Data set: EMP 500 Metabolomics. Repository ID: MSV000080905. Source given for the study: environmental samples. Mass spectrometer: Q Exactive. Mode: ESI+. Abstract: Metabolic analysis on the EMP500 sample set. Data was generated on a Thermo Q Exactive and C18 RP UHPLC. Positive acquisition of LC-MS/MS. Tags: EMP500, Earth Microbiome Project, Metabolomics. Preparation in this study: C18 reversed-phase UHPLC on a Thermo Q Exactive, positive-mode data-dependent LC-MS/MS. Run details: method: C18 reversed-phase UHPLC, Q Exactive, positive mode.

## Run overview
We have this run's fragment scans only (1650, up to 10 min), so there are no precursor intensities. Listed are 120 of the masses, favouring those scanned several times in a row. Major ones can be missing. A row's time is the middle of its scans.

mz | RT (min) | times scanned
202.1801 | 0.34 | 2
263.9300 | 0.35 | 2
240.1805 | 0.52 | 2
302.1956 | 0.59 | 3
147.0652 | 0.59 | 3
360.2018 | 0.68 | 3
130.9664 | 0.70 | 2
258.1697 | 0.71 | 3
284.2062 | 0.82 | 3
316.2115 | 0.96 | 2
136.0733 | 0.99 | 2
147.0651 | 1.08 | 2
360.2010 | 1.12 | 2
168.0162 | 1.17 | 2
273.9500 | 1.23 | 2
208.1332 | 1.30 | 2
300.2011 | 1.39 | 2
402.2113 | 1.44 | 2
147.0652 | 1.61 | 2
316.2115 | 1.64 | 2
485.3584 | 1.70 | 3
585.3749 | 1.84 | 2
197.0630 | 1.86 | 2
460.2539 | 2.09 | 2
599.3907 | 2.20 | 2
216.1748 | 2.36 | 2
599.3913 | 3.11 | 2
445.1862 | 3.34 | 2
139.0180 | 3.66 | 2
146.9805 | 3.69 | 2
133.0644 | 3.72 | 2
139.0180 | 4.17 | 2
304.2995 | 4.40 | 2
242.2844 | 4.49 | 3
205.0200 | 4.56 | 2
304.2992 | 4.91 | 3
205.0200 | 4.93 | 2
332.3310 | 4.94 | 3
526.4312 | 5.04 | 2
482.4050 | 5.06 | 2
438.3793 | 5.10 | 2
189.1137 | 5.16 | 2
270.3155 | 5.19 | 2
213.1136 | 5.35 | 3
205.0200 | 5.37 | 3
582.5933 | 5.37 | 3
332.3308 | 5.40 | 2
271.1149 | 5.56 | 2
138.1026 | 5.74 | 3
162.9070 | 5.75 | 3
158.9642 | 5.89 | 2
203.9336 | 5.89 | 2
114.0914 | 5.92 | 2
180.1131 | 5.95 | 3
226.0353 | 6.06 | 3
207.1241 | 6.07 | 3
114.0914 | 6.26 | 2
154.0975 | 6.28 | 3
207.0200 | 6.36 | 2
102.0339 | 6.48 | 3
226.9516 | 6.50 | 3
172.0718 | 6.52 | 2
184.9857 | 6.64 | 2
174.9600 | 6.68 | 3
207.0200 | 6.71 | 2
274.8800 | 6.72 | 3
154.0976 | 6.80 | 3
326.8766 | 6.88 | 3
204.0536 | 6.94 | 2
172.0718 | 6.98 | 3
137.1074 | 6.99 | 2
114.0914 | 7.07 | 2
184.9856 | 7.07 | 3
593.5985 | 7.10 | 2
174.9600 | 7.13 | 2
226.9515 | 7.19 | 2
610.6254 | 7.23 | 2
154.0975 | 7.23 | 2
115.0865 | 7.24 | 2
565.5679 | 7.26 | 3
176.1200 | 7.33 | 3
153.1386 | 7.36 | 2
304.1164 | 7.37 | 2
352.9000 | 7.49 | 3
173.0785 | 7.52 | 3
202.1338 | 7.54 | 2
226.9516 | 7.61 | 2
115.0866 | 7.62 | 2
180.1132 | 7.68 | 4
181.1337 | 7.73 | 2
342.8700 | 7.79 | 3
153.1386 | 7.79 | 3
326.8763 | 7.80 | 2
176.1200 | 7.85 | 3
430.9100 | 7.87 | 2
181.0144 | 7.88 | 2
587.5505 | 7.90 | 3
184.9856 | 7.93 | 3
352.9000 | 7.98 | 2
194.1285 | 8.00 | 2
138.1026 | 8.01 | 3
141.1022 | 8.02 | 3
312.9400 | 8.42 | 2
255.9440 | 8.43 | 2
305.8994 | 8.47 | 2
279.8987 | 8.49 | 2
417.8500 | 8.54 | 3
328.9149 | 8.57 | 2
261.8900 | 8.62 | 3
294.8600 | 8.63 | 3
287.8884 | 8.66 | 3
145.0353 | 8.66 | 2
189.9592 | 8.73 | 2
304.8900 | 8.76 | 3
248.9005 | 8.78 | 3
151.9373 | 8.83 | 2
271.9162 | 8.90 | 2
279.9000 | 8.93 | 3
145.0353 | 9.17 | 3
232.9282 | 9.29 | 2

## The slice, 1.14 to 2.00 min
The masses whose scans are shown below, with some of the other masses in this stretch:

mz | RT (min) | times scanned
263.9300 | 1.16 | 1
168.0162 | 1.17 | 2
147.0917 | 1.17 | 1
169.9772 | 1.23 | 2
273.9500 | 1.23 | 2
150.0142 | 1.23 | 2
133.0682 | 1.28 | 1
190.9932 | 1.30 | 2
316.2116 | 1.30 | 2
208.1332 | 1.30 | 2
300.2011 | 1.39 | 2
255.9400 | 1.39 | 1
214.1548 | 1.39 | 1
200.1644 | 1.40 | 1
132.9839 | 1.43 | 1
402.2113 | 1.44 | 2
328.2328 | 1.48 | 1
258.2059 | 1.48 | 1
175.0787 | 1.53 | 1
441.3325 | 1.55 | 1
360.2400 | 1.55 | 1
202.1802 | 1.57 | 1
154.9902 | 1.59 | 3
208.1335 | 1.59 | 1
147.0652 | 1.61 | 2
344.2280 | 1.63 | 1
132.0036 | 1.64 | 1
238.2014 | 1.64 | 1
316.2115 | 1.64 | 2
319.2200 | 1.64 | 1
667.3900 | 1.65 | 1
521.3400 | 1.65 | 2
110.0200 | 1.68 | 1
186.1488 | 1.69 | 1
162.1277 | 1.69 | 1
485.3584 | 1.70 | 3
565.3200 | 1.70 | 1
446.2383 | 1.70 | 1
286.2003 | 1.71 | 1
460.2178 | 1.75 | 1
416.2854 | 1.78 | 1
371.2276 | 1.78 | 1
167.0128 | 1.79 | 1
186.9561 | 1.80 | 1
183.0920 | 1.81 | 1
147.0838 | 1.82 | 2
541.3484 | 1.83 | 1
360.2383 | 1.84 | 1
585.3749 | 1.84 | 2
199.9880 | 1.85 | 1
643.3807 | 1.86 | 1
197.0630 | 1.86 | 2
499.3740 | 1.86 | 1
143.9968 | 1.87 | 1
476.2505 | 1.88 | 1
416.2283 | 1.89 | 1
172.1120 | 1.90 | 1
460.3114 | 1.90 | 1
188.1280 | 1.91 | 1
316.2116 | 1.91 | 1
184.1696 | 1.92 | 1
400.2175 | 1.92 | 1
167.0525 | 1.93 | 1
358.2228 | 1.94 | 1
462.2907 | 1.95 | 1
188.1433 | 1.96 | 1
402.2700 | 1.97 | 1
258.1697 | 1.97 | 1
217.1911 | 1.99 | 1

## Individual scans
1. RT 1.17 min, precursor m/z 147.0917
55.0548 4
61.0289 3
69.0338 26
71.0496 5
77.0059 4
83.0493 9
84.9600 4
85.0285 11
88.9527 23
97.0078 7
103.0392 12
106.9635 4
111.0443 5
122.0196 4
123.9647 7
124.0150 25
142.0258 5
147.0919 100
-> Fragments with one fitting formula: 55.0548 C4H7+. Formula: undetermined. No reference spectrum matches.

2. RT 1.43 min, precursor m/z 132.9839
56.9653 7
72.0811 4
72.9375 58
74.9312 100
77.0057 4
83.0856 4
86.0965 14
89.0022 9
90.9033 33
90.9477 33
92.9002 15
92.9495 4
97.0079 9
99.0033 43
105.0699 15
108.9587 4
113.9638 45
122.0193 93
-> Formula: undetermined. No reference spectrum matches.

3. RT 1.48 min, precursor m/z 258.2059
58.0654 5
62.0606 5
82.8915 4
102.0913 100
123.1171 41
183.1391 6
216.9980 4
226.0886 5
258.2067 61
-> Fragment formulas: 183.1391 C11H19O2+, 123.1171 C9H15+, 102.0913 C5H12NO+, 62.0606 C2H8NO+, 58.0654 C3H8N+. C14H28NO3+; most likely C14H27NO3 as [M+H]+. No structure assigned. (p = 0.75).
Possible structures for C14H27NO3 [M+H]+ (probability): CCC(=O)OC1CC(C)(C)N(CCO)C(C)(C)C1 (in silico), p=6% | CCOC(=O)C1CC(C)(C)N(CCO)C(C)(C)C1, p=6% | not listed, p=88%

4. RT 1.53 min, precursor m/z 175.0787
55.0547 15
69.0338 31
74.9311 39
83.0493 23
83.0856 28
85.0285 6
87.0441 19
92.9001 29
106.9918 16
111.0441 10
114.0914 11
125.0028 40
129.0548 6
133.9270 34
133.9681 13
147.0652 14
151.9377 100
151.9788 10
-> Fragments with one fitting formula: 87.0441 C4H7O2+, 85.0285 C4H5O2+, 83.0856 C6H11+, 69.0338 C4H5O+, 55.0547 C4H7+. Formula: undetermined. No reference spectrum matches.

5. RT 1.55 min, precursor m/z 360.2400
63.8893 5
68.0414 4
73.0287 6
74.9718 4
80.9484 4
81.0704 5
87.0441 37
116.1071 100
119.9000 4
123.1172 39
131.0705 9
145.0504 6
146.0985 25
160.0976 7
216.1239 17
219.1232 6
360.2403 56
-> C18H34NO6+; most likely C18H33NO6 as [M+H]+. No structure assigned. A better scan would help confirm this. (p = 0.82)

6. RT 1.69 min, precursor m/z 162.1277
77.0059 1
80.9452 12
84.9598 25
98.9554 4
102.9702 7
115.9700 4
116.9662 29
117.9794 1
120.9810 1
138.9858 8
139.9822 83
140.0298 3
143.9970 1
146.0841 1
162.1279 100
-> Reads as inorganic or metal-containing ion. (p = 0.80)

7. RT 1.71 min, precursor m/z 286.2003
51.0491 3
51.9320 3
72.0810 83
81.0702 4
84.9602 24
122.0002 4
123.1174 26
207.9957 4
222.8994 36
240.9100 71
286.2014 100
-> Fragment formulas: 123.1174 C9H15+, 81.0702 C6H9+, 72.0810 C4H10N+. Tentative composition C15H28NO4+.

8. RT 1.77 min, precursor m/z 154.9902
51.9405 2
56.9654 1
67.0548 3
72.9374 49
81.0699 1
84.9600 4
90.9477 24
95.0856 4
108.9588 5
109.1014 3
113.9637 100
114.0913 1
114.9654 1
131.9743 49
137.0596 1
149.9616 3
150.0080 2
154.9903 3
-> Reads as inorganic or metal-containing ion. (p = 0.80)

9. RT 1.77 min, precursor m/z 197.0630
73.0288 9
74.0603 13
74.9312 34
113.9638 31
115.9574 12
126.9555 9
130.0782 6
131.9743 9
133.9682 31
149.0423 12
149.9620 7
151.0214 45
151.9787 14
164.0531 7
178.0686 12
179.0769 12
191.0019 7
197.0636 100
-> Losses from the precursor: C2H6O to 151.0214. Ion formula C10H13O2S+; adduct and structure open. A better scan would help confirm this.

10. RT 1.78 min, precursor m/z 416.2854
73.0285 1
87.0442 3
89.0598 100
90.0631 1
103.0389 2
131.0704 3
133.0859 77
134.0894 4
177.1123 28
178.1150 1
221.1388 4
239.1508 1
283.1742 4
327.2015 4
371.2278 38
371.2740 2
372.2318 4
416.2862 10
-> Losses from the precursor: C2H7N to 371.2278. C18H42NO9+; most likely C18H38O9 as [M+NH4]+. No structure assigned. (p = 0.84). Class: Organooxygen compounds.
Possible structures for C18H38O9 [M+NH4]+ (probability): 3,6,9,12,15,18,21,24-octaoxahexacosan-1-ol, CCOCCOCCOCCOCCOCCOCCOCCOCCO, p=41% | not listed, p=59%

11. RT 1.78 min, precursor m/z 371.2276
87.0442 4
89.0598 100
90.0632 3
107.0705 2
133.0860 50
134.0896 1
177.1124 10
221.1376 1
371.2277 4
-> [M+H]+ of C16H34O9, probably Octaethylene glycol, OCCOCCOCCOCCOCCOCCOCCOCCO. (p = 0.74). Class: Organooxygen compounds.
Possible structures for C16H34O9 [M+H]+ (probability): Octaethylene glycol, OCCOCCOCCOCCOCCOCCOCCOCCO, p=74% | not listed, p=26%

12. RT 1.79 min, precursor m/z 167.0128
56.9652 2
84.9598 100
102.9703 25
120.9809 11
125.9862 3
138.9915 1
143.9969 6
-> Likely calcium adduct ion: CaC5H7N2O2+. (p = 0.89)

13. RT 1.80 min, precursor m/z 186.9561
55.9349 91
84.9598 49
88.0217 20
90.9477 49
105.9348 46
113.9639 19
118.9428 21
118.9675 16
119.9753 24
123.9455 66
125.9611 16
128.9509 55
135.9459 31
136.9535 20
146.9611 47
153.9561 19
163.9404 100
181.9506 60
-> Reads as inorganic or metal-containing ion. (p = 0.80)

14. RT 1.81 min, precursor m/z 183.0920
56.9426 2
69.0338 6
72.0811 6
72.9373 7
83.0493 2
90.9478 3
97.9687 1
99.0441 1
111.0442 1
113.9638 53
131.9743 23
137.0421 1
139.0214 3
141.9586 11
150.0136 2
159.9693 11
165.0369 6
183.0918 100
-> Reads as inorganic or metal-containing ion. A better scan would help confirm this. (p = 0.78)

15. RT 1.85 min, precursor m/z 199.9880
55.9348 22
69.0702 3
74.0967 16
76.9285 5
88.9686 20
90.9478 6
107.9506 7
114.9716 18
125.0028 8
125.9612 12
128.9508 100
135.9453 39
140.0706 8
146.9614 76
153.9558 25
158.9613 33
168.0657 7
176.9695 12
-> Reads as inorganic or metal-containing ion. (p = 0.80)

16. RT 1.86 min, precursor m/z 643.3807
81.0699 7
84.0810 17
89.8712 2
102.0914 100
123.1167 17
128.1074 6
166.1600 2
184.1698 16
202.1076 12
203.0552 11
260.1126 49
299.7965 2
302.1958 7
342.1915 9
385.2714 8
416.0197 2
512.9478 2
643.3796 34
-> Fragments with one fitting formula: 128.1074 C7H14NO+, 123.1167 C9H15+, 84.0810 C5H10N+, 81.0699 C6H9+. Formula: undetermined. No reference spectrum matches.

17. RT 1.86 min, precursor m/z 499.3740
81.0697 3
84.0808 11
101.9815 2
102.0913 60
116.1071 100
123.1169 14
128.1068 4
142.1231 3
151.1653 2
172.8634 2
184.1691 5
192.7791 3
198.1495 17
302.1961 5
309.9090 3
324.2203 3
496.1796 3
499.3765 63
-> Tentative composition C27H51N2O6+. (p = 0.82)

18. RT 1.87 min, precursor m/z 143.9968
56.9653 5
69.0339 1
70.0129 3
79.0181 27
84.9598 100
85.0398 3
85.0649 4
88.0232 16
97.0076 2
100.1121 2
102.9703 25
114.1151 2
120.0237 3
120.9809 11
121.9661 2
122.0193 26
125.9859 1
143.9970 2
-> Reads as inorganic or metal-containing ion. A better scan would help confirm this. (p = 0.76)

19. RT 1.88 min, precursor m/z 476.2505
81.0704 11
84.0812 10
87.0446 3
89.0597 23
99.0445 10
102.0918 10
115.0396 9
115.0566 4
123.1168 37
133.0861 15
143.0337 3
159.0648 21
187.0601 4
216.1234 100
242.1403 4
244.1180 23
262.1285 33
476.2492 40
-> Fragments with one fitting formula: 123.1168 C9H15+, 102.0918 C5H12NO+, 89.0597 C4H9O2+, 84.0812 C5H10N+, 81.0704 C6H9+. Tentative formulas, best first: C22H38NO10+ 0.36. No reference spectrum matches.

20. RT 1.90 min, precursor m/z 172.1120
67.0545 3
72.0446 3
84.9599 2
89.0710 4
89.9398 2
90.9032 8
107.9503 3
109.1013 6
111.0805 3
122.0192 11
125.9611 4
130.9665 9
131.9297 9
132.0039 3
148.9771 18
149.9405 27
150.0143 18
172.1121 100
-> Tentative composition C12H14N+. Another ion of the same compound would help confirm this.

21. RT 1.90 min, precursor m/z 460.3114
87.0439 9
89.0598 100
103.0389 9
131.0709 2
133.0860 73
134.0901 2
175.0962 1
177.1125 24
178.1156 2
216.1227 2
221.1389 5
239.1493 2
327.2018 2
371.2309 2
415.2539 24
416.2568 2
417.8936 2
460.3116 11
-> Losses from the precursor: C2H7N to 415.2539. [M+NH4]+ of C20H42O10; best candidate, uncertain: PEG-10EO, CCOCCOCCOCCOCCOCCOCCOCCOCCOCCO. (p = 0.55). Class: Organooxygen compounds.
Possible structures for C20H42O10 [M+NH4]+ (probability): PEG-10EO, CCOCCOCCOCCOCCOCCOCCOCCOCCOCCO, p=55% | not listed, p=45%

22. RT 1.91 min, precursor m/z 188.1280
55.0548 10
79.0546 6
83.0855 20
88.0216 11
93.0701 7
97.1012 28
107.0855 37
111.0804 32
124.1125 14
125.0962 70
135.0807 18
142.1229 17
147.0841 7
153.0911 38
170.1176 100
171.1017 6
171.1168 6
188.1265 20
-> Losses from the precursor: H2O to 170.1176, H2O + NH3 to 153.0911, CH2O2 to 142.1229, CH2O2 + H2O to 124.1125. Assigned ions: 170.1176 C9H16NO2+, 153.0911 C9H13O2+, 125.0962 C8H13O+, 107.0855 C8H11+. [M+H]+ of C9H17NO3; best candidate, uncertain: 9-amino-9-oxononanoic acid, NC(=O)CCCCCCCC(=O)O. (p = 0.51). Class: Fatty Acyls.
Possible structures for C9H17NO3 [M+H]+ (probability): 9-amino-9-oxononanoic acid, NC(=O)CCCCCCCC(=O)O, p=51% | 8-amino-7-oxononanoic acid, CC(N)C(=O)CCCCCC(=O)O, p=7% | 8-amino-2-methyl-8-oxooctanoic acid, CC(CCCCCC(N)=O)C(=O)O, p=5% | not listed, p=37%

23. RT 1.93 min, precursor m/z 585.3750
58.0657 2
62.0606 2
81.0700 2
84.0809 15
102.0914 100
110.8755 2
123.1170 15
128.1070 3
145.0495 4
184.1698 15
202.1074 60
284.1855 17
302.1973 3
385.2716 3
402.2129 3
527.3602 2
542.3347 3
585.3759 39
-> Tentative composition C30H53N2O9+. (p = 0.69).
Possible structures for C30H52N2O9 [M+H]+ (probability): CC1(C)CC(OC(=O)CCC(=O)OC2CC(C)(C)N(CCOC(=O)CCC(=O)O)C(C)(C)C2)CC(C)(C)N1CCO (in silico), p=10% | not listed, p=90%

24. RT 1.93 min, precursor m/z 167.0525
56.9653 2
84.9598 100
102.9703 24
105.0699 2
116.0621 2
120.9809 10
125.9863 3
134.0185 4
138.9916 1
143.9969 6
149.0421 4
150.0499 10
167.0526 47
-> Ion formula C9H11OS+; adduct and structure open. A better scan would help confirm this. Much of the strong signal is not assigned to this ion.

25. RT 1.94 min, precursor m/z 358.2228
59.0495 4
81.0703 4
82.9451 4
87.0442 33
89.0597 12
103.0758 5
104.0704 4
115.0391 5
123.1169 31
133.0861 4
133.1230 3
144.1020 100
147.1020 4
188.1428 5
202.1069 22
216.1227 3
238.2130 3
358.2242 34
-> Tentative composition C18H32NO6+. (p = 0.53)

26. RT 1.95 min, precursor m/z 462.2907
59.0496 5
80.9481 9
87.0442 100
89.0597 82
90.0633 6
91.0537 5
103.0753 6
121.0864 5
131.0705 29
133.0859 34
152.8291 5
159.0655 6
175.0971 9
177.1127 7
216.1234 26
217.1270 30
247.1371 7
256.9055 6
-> Tentative composition C19H44NO11+. Another ion of the same compound would help confirm this. (p = 0.53)

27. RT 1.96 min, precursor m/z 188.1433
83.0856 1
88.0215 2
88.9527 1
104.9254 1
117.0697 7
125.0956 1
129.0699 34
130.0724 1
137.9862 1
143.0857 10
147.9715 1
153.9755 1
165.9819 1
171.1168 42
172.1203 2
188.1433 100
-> Ion formula C13H18N+; adduct and structure open. (p = 0.96)

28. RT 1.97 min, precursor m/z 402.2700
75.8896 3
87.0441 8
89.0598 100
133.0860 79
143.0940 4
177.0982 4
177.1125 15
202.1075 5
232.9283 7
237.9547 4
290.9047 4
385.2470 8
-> C17H40NO9+; most likely C17H36O9 as [M+NH4]+. No structure assigned. (p = 0.98). Class: Organooxygen compounds.
Possible structures for C17H36O9 [M+NH4]+ (probability): COCCOCCOCCOCCOCCOCCOCCOCCO, p=23% | OCCOCCOCCOCCCOCCOCCOCCOCCO (in silico), p=6% | OCCOCCOCCCOCCOCCOCCOCCOCCO (in silico), p=3% | not listed, p=68%

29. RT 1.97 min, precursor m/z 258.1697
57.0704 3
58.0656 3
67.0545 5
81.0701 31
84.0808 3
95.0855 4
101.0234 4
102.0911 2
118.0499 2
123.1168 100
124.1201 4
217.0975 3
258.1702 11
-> Peaks explained: 123.1168 C9H15+, 81.0701 C6H9+, 67.0545 C5H7+. C13H24NO4+; most likely C13H20O4 as [M+NH4]+. No structure assigned. (p = 0.81)

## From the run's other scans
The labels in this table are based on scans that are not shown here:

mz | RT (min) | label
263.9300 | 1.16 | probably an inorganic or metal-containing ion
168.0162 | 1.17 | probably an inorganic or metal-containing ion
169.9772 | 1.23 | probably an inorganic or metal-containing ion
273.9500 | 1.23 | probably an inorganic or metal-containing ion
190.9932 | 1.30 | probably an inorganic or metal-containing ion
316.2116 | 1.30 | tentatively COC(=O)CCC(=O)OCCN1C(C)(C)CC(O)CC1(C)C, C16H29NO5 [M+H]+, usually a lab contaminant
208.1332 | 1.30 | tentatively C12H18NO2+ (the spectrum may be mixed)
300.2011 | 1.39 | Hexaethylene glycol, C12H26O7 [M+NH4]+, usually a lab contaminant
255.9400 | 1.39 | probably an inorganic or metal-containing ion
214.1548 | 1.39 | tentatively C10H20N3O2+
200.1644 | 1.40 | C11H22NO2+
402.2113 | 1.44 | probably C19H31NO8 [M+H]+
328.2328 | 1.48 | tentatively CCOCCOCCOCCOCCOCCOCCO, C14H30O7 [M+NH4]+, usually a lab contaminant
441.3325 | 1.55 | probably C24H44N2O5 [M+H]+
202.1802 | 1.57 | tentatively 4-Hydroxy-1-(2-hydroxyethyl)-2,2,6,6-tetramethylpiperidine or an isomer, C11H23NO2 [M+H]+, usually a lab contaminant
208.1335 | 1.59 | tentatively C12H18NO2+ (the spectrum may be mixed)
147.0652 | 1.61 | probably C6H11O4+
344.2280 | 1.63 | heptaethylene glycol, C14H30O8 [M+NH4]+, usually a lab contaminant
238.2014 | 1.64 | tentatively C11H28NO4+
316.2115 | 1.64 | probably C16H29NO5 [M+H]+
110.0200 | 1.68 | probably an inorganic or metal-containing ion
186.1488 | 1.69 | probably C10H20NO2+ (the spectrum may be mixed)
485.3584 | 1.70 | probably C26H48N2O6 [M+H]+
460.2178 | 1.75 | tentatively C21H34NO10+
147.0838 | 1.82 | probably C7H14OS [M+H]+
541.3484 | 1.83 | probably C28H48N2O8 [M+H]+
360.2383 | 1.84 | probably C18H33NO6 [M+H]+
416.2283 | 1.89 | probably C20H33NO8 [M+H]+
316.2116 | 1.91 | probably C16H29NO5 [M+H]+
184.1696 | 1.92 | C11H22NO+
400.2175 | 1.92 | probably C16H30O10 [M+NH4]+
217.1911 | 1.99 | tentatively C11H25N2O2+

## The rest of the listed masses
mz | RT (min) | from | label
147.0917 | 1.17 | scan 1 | not assigned
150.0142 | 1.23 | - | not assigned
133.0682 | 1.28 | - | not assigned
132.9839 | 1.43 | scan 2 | not assigned
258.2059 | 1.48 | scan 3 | probably C14H27NO3 [M+H]+
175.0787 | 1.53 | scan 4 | not assigned
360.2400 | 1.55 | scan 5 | probably C18H33NO6 [M+H]+
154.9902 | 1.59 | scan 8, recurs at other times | probably an inorganic or metal-containing ion (perhaps background, or a peak's tail)
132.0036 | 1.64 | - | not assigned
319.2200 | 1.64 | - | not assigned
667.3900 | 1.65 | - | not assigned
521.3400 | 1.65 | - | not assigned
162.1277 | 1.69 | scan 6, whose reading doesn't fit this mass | not assigned
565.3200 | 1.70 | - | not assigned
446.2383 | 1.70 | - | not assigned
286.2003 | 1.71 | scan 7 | tentatively C15H28NO4+
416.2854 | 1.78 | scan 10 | probably C18H38O9 [M+NH4]+, in a PEG-type series, so probably a contaminant
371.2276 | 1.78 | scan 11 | likely Octaethylene glycol, C16H34O9 [M+H]+, usually a lab contaminant
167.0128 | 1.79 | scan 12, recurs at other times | probably a calcium adduct ion (perhaps background, or a peak's tail)
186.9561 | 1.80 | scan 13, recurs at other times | probably an inorganic or metal-containing ion (perhaps background, or a peak's tail)
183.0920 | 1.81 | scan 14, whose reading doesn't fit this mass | not assigned
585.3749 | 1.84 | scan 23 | tentatively C30H53N2O9+
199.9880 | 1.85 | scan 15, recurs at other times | probably an inorganic or metal-containing ion (perhaps background, or a peak's tail)
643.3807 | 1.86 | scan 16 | not assigned
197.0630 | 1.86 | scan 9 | probably C10H13O2S+
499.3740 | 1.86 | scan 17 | tentatively C27H51N2O6+
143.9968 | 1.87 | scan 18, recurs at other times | probably an inorganic or metal-containing ion (perhaps background, or a peak's tail)
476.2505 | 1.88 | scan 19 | not assigned
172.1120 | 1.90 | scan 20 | tentatively C12H14N+
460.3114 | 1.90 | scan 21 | tentatively PEG-10EO, C20H42O10 [M+NH4]+, usually a lab contaminant
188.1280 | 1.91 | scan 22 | tentatively 9-amino-9-oxononanoic acid, C9H17NO3 [M+H]+
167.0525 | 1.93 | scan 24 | probably C9H11OS+ (the spectrum may be mixed)
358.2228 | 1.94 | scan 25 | tentatively C18H32NO6+
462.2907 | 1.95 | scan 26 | tentatively C19H44NO11+
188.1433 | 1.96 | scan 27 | C13H18N+
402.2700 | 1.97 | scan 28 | probably C17H36O9 [M+NH4]+, in a PEG-type series, so probably a contaminant
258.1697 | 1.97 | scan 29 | probably C13H20O4 [M+NH4]+